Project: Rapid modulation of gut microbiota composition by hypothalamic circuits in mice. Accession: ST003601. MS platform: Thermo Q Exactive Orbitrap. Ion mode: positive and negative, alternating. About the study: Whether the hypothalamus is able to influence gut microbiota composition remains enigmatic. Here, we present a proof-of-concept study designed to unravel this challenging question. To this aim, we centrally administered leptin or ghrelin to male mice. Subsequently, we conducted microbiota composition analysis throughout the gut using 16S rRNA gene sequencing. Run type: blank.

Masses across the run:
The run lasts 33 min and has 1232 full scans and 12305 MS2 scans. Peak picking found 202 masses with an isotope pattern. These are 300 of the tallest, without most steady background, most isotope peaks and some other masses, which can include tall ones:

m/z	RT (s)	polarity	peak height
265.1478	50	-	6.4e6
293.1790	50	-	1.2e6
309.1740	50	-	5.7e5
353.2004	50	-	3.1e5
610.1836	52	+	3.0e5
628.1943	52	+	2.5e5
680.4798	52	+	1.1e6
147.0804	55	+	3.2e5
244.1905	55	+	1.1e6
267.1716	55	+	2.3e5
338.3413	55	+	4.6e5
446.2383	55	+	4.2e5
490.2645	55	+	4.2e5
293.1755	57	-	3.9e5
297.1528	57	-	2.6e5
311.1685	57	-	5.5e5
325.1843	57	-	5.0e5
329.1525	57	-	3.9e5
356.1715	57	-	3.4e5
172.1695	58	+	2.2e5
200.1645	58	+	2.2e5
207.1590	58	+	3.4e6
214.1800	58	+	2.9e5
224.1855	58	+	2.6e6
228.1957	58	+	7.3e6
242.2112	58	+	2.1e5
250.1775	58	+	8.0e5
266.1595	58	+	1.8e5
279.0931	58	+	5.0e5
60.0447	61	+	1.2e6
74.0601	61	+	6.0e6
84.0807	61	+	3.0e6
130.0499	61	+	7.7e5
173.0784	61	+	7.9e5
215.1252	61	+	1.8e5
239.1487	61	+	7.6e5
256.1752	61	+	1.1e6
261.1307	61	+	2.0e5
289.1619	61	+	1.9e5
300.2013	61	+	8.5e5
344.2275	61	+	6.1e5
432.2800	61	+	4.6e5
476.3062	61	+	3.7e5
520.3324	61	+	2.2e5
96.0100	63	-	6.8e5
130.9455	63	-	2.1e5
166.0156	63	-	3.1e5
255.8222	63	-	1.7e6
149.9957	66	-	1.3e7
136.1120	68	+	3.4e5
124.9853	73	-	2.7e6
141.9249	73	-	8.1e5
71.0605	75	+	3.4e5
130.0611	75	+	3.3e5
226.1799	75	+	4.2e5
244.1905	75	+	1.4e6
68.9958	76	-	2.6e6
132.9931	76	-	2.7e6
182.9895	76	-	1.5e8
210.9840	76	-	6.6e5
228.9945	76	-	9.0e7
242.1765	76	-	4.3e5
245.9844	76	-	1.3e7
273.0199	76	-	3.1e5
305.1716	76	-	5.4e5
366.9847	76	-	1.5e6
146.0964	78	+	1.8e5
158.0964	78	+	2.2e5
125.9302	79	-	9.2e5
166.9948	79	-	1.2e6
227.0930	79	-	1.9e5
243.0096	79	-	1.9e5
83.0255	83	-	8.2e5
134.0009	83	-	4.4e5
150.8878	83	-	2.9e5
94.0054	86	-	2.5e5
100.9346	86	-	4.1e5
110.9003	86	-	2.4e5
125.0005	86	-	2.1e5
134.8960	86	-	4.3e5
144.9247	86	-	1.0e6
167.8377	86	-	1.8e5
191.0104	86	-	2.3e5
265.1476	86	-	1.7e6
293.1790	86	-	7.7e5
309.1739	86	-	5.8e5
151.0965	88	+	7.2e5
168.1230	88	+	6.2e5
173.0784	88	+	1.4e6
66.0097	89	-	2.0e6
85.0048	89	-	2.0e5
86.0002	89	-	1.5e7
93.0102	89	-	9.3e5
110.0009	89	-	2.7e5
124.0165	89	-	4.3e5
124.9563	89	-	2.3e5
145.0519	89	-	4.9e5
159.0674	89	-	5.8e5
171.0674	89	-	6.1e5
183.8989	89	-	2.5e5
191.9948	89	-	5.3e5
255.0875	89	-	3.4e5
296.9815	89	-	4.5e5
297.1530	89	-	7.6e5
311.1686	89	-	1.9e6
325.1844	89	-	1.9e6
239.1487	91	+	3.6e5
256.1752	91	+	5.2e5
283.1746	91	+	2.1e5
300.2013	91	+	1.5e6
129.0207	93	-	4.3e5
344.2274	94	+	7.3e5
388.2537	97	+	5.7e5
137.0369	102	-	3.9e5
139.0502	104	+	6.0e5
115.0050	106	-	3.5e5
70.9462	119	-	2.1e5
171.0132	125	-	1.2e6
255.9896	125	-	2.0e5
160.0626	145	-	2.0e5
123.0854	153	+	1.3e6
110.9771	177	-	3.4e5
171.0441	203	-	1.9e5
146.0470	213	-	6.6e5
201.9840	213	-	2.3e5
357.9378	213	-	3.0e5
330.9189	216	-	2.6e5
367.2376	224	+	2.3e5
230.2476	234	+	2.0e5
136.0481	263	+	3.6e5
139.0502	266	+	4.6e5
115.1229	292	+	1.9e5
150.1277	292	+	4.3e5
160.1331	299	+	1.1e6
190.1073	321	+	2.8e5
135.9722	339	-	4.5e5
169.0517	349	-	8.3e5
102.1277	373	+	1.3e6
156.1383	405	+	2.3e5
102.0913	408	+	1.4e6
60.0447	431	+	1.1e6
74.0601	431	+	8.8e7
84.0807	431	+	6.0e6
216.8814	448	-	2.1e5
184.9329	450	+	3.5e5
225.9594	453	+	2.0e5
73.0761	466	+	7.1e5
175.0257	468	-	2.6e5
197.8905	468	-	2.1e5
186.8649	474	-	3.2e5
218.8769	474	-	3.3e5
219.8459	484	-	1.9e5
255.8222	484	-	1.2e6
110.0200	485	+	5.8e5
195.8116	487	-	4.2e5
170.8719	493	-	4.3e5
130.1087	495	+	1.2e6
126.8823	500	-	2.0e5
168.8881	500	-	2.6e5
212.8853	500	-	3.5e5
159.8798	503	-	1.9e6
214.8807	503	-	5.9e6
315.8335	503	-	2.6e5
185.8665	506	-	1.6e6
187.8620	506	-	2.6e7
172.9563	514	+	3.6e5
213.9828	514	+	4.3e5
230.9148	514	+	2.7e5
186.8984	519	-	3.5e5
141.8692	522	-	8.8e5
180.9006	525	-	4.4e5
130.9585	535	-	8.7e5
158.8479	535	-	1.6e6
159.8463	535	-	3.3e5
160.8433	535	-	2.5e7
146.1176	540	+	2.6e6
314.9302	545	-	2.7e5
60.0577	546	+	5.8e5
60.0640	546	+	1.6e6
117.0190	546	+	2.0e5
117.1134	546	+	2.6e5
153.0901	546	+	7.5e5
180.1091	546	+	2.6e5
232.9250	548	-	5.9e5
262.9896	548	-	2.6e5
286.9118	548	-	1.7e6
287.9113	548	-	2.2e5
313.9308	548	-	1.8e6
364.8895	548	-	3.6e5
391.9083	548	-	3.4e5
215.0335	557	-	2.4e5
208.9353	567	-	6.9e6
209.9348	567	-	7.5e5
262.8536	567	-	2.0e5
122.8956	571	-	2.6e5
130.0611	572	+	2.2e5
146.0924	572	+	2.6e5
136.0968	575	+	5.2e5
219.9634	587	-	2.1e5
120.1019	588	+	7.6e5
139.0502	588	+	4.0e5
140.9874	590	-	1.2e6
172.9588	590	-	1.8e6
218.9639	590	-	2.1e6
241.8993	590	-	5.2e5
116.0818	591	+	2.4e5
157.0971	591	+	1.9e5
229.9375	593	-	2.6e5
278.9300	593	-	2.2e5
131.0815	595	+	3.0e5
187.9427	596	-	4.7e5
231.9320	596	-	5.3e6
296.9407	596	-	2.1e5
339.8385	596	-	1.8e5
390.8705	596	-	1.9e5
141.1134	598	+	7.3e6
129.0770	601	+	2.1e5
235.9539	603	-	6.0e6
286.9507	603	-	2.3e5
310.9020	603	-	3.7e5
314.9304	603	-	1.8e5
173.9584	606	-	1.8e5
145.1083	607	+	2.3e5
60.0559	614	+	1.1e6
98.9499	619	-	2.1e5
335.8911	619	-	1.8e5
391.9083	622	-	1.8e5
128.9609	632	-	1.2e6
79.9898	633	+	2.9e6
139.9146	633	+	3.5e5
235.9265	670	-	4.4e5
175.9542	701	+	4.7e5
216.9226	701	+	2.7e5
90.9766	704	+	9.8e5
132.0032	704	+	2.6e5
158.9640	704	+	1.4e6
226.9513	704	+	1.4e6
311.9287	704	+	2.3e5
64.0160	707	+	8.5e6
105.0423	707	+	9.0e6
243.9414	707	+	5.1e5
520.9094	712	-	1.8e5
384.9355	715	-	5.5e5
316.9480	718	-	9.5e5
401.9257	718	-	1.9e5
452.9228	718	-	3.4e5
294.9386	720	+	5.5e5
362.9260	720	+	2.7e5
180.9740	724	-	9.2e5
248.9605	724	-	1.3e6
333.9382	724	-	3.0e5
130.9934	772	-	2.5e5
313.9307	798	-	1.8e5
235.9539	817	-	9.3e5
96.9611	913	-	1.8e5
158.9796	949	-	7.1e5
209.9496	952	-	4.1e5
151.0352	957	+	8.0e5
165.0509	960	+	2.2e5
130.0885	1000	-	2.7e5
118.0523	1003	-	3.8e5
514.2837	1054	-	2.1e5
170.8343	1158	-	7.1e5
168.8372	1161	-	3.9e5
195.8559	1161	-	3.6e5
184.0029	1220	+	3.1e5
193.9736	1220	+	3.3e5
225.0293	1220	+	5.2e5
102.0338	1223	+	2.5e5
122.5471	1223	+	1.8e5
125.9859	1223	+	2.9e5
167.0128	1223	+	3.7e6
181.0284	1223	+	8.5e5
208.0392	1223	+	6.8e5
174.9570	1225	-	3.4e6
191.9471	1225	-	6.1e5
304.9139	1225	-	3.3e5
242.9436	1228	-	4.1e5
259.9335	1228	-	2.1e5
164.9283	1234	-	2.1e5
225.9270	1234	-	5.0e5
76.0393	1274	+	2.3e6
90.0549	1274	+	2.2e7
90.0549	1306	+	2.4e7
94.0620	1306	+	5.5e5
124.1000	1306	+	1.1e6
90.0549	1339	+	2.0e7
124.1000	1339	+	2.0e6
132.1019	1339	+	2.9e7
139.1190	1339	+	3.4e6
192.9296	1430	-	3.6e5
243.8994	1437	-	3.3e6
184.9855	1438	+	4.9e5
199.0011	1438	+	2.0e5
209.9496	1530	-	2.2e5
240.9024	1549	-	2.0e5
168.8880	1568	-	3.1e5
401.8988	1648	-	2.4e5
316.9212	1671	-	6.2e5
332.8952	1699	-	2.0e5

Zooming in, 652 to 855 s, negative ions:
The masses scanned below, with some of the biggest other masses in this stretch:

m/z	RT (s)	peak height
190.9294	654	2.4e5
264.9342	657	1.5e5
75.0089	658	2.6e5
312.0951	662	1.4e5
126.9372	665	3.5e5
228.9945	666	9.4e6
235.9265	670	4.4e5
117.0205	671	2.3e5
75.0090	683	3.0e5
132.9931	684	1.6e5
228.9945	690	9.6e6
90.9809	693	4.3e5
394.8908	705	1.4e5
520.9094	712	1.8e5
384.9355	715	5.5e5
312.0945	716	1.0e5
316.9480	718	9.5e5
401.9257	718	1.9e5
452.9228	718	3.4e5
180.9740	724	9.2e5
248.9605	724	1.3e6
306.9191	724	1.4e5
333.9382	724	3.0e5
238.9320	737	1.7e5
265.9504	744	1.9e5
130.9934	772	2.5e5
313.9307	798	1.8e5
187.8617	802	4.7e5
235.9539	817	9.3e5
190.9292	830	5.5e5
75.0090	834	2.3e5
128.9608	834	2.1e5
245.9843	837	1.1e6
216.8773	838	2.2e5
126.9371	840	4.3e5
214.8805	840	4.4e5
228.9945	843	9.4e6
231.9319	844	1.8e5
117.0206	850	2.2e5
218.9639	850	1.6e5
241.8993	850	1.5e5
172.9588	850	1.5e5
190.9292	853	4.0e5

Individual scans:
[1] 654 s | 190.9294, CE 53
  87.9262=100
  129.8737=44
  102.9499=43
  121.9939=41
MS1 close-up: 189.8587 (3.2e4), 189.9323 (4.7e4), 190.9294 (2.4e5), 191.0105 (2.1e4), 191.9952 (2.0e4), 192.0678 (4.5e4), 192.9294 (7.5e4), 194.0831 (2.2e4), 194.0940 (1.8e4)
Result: Reads as inorganic or metal-containing ion.

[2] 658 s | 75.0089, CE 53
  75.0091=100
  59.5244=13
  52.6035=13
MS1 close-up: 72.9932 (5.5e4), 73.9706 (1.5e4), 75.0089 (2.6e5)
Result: Composition C2H3O3-; not identified further. Possibly formed in the source.

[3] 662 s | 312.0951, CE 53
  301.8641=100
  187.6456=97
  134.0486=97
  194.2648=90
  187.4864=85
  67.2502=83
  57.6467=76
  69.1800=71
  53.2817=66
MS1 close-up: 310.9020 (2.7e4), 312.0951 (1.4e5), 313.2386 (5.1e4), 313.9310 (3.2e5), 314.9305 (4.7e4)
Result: Tentative composition C11H14N5O6-. A better scan would help confirm this. Some main peaks are unassigned, so the spectrum may be mixed.

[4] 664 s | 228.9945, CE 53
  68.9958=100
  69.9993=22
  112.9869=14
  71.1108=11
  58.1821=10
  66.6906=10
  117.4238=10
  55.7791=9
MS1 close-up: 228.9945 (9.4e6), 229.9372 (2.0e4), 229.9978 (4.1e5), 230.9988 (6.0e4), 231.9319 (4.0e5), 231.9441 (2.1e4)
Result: Composition C4H3F6O4-; not identified further. A better scan would help confirm this.
Peak assignments: 68.9958 CF3- (loss of C3H3F3O4)

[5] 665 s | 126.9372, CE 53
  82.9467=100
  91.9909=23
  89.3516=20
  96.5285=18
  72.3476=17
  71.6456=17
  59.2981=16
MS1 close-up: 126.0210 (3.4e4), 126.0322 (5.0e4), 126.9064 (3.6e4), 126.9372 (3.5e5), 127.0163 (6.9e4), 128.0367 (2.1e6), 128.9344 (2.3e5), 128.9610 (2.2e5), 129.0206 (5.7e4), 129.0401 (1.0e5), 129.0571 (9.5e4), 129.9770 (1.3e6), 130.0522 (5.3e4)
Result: Reads as inorganic or metal-containing ion. A better scan would help confirm this.

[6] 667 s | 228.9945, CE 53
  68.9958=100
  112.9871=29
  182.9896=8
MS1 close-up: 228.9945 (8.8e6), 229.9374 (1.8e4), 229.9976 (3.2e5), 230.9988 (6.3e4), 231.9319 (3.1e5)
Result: Tentative composition C4H3F6O4-.
Peak assignments: 182.9896 C3HF6O2- (loss of CH2O2); 68.9958 CF3- (loss of C3H3F3O4)

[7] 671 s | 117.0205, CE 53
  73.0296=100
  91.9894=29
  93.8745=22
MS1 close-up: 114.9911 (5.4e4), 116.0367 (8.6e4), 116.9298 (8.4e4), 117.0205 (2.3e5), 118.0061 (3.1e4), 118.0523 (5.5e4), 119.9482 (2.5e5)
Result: Tentative composition C5HN4-. This ion alone may not settle the call.

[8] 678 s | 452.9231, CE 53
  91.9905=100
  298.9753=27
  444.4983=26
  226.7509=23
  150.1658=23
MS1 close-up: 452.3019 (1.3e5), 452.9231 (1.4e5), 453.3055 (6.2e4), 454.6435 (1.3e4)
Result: Reads as inorganic or metal-containing ion. A better scan would help confirm this.

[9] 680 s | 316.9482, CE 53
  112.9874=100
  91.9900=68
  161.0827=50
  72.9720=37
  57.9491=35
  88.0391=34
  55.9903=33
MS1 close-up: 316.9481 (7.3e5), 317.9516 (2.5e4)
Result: Reads as salt cluster ion (C5HO6F6Na2-). A better scan would help confirm this.

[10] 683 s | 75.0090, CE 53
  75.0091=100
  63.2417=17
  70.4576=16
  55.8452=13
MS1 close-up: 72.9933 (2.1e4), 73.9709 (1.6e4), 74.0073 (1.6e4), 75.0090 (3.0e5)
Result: Composition C2H3O3-; not identified further. Possibly formed in the source.

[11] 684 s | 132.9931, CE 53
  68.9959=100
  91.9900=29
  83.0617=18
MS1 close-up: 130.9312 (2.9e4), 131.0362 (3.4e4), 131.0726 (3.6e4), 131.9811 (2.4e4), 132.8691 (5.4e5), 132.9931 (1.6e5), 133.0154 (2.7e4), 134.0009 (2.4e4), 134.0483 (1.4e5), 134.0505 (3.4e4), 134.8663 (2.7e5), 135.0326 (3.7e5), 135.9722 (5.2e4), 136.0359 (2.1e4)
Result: Tentative composition C7HO3-. The spectrum may be mixed.

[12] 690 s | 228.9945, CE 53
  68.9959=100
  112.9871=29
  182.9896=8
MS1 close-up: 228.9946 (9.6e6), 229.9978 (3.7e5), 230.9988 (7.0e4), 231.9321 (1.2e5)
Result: Tentative composition C4H3F6O4-.
Peak assignments: 182.9896 C3HF6O2- (loss of CH2O2); 68.9959 CF3- (loss of C3H3F3O4)

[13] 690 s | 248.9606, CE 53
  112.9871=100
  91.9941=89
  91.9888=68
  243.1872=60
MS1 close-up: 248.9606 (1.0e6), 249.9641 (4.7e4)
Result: Reads as inorganic or metal-containing ion. A better scan would help confirm this.

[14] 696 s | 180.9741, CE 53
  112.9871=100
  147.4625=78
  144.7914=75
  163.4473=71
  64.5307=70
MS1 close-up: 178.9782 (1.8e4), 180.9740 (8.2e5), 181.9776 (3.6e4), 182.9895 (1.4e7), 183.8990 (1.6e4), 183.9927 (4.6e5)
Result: Reads as inorganic or metal-containing ion. A better scan would help confirm this.

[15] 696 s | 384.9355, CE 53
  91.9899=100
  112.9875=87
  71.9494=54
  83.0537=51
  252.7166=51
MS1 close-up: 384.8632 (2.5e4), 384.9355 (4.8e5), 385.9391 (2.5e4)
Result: Reads as salt cluster ion (C6O6F9Na2-). A better scan would help confirm this.

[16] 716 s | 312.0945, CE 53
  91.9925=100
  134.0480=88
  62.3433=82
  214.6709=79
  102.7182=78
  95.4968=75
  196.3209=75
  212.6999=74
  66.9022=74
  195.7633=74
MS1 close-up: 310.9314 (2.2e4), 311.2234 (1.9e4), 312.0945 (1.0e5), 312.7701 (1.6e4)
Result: Tentative composition C11H14N5O6-. A better scan would help confirm this. Some main peaks are unassigned, so the spectrum may be mixed.

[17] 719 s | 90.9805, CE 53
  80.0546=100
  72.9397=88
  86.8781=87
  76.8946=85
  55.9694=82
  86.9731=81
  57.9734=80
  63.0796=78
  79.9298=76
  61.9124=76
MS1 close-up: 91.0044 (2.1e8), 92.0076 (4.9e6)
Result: Reads as inorganic or metal-containing ion. The spectrum may be mixed.

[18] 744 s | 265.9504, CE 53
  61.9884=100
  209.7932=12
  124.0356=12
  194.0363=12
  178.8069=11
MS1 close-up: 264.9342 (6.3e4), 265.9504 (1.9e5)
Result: Candidate ion formulas, none certain: C7H2ClFNO7-, score 0.99. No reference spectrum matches.

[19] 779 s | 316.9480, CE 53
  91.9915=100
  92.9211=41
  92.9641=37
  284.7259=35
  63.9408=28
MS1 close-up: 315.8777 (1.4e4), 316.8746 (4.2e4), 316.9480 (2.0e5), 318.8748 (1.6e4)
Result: Reads as inorganic or metal-containing ion.

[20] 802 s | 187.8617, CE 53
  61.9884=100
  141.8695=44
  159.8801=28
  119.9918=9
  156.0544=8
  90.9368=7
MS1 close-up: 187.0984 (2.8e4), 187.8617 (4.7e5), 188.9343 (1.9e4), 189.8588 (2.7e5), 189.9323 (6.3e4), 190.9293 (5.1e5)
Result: Reads as inorganic or metal-containing ion.

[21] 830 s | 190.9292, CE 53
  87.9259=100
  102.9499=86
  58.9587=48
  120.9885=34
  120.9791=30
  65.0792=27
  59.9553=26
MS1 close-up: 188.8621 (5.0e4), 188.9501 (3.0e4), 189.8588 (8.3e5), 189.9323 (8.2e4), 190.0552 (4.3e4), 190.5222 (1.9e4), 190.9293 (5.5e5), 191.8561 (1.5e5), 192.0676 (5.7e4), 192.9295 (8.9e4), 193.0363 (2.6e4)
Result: Reads as inorganic or metal-containing ion. A better scan would help confirm this.

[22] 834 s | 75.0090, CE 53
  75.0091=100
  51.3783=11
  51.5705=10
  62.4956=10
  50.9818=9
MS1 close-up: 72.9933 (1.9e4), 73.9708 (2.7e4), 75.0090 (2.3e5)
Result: Tentative composition C2H3O3-. Possibly formed in the source.

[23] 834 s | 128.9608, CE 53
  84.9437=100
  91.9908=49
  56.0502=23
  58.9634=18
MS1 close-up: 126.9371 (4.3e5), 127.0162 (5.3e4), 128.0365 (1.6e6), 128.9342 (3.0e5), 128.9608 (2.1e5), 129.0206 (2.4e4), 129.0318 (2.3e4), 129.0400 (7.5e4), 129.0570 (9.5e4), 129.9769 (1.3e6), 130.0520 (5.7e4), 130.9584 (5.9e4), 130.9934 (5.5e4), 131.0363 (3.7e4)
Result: Reads as inorganic or metal-containing ion. A better scan would help confirm this. The spectrum may be mixed.

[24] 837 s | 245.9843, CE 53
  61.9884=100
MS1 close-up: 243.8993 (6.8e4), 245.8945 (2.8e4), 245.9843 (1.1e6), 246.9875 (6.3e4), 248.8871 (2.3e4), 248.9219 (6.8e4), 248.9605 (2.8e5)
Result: Candidate ion formulas, none certain: C4H9NO7PS-, score 0.24. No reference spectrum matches.

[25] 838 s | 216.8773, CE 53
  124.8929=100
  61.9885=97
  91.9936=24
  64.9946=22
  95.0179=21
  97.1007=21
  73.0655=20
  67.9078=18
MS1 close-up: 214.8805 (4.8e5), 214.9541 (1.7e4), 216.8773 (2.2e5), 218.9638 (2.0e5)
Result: Reads as inorganic or metal-containing ion.

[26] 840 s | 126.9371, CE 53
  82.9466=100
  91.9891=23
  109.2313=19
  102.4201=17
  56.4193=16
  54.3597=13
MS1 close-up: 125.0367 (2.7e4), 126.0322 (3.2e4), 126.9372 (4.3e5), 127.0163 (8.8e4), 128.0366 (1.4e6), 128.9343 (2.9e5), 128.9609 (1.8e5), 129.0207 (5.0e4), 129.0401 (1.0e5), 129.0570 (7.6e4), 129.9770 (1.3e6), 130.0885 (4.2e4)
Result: Reads as inorganic or metal-containing ion. A better scan would help confirm this.

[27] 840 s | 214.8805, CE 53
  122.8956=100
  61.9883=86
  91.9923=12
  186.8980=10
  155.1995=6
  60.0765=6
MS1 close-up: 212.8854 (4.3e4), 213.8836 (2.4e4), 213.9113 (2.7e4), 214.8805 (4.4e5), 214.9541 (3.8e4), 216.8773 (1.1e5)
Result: Reads as inorganic or metal-containing ion.

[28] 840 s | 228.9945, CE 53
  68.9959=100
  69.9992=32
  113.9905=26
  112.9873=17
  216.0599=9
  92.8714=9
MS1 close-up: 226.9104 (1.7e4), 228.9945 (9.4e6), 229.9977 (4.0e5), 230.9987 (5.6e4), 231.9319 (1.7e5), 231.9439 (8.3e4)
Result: Composition C4H3F6O4-; not identified further. A better scan would help confirm this.
Peak assignments: 68.9959 CF3- (loss of C3H3F3O4)

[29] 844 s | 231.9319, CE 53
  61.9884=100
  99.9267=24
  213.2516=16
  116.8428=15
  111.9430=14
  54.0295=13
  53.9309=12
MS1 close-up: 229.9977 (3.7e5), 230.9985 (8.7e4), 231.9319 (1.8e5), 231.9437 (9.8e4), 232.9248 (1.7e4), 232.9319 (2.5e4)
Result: Reads as inorganic or metal-containing ion. A better scan would help confirm this.

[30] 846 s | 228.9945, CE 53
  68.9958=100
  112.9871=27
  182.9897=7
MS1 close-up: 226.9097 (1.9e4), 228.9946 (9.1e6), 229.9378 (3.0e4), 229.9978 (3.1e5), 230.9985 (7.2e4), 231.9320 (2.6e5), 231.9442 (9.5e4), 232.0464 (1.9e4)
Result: Tentative composition C4H3F6O4-.
Peak assignments: 182.9897 C3HF6O2- (loss of CH2O2); 68.9958 CF3- (loss of C3H3F3O4)

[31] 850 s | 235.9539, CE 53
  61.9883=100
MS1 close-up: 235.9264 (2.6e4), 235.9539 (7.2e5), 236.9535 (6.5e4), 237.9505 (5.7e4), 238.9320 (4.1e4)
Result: Candidate ion formulas, none certain: C5H3ClN3O4S-, score 0.11. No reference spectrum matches.

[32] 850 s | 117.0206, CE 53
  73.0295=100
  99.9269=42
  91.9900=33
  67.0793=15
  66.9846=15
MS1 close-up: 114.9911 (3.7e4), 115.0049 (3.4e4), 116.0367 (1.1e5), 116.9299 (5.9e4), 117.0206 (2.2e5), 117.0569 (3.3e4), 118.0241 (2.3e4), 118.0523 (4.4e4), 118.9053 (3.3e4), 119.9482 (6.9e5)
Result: Tentative composition C5HN4-. This ion alone may not settle the call. Some main peaks are unassigned, so the spectrum may be mixed.

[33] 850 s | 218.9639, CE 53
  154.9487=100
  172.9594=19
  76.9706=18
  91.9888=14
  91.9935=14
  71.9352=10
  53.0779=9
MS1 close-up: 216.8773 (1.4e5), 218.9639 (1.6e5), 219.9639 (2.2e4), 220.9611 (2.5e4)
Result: Tentative composition C3H7O7S2-.
Peak assignments: 172.9594 C2H5O5S2- (loss of CH2O2); 154.9487 C2H3O4S2- (loss of CH2O2 + H2O); 76.9706 CHO2S- (loss of C2H6O5S)

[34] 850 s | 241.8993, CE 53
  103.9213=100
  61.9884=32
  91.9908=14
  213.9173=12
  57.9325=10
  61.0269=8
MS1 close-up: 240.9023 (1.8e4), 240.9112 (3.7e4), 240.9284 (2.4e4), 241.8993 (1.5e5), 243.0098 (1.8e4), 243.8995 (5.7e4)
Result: Reads as inorganic or metal-containing ion.

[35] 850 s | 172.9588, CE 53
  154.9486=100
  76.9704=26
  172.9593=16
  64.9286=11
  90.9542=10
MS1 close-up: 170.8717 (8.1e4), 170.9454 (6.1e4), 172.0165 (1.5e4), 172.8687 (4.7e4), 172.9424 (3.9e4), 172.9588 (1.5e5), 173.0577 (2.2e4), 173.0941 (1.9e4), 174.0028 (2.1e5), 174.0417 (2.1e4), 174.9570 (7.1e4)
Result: Tentative composition C2H5O5S2-. This ion alone may not settle the call.
Peak assignments: 172.9593 C2H5O5S2- (precursor); 154.9486 C2H3O4S2- (loss of H2O); 76.9704 CHO2S- (loss of CH4O3S)

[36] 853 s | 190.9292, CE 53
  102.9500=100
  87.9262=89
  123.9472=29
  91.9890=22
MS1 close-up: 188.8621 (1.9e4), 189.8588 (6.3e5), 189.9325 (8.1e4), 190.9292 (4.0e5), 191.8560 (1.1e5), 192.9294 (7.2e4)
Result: Reads as inorganic or metal-containing ion.

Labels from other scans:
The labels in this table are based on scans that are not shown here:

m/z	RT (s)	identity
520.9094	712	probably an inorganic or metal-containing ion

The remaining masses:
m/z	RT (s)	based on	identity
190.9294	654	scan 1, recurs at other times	probably an inorganic or metal-containing ion (perhaps background, or a peak's tail)
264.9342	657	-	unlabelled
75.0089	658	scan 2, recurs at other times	probably C2H3O3- (perhaps background, or a peak's tail)
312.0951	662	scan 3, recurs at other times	tentatively C11H14N5O6- (the spectrum may be mixed) (perhaps background, or a peak's tail)
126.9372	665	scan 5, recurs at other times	probably an inorganic or metal-containing ion (perhaps background, or a peak's tail)
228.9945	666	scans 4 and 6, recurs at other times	probably C4H3F6O4- (perhaps background, or a peak's tail)
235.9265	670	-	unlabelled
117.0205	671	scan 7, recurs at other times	tentatively C5HN4- (perhaps background, or a peak's tail)
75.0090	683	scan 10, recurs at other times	probably C2H3O3- (perhaps background, or a peak's tail)
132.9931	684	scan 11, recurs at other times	tentatively C7HO3- (the spectrum may be mixed) (perhaps background, or a peak's tail)
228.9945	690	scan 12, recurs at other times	tentatively C4H3F6O4- (perhaps background, or a peak's tail)
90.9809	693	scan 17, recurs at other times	probably an inorganic or metal-containing ion (perhaps background, or a peak's tail)
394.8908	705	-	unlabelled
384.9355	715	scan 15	probably a salt cluster ion
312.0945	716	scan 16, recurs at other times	tentatively C11H14N5O6- (the spectrum may be mixed) (perhaps background, or a peak's tail)
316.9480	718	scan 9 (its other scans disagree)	probably a salt cluster ion
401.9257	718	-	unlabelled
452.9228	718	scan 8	probably an inorganic or metal-containing ion
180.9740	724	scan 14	probably an inorganic or metal-containing ion
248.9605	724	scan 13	probably an inorganic or metal-containing ion
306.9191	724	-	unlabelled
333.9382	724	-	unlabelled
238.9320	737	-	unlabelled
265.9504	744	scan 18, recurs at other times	unlabelled (perhaps background, or a peak's tail)
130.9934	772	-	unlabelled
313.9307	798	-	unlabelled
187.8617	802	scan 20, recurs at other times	probably an inorganic or metal-containing ion (perhaps background, or a peak's tail)
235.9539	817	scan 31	unlabelled
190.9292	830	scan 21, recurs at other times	probably an inorganic or metal-containing ion (perhaps background, or a peak's tail)
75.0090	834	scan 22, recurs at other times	tentatively C2H3O3- (perhaps background, or a peak's tail)
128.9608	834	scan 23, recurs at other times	probably an inorganic or metal-containing ion (perhaps background, or a peak's tail)
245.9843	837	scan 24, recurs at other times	unlabelled (perhaps background, or a peak's tail)
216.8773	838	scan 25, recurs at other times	probably an inorganic or metal-containing ion (perhaps background, or a peak's tail)
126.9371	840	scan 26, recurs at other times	probably an inorganic or metal-containing ion (perhaps background, or a peak's tail)
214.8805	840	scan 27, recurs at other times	probably an inorganic or metal-containing ion (perhaps background, or a peak's tail)
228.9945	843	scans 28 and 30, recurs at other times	probably C4H3F6O4- (perhaps background, or a peak's tail)
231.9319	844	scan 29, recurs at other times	probably an inorganic or metal-containing ion (perhaps background, or a peak's tail)
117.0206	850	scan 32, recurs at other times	tentatively C5HN4- (the spectrum may be mixed) (perhaps background, or a peak's tail)
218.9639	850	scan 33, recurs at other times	tentatively C3H7O7S2- (perhaps background, or a peak's tail)
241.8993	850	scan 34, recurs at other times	probably an inorganic or metal-containing ion (perhaps background, or a peak's tail)
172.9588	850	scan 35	tentatively C2H5O5S2-
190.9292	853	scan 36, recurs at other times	probably an inorganic or metal-containing ion (perhaps background, or a peak's tail)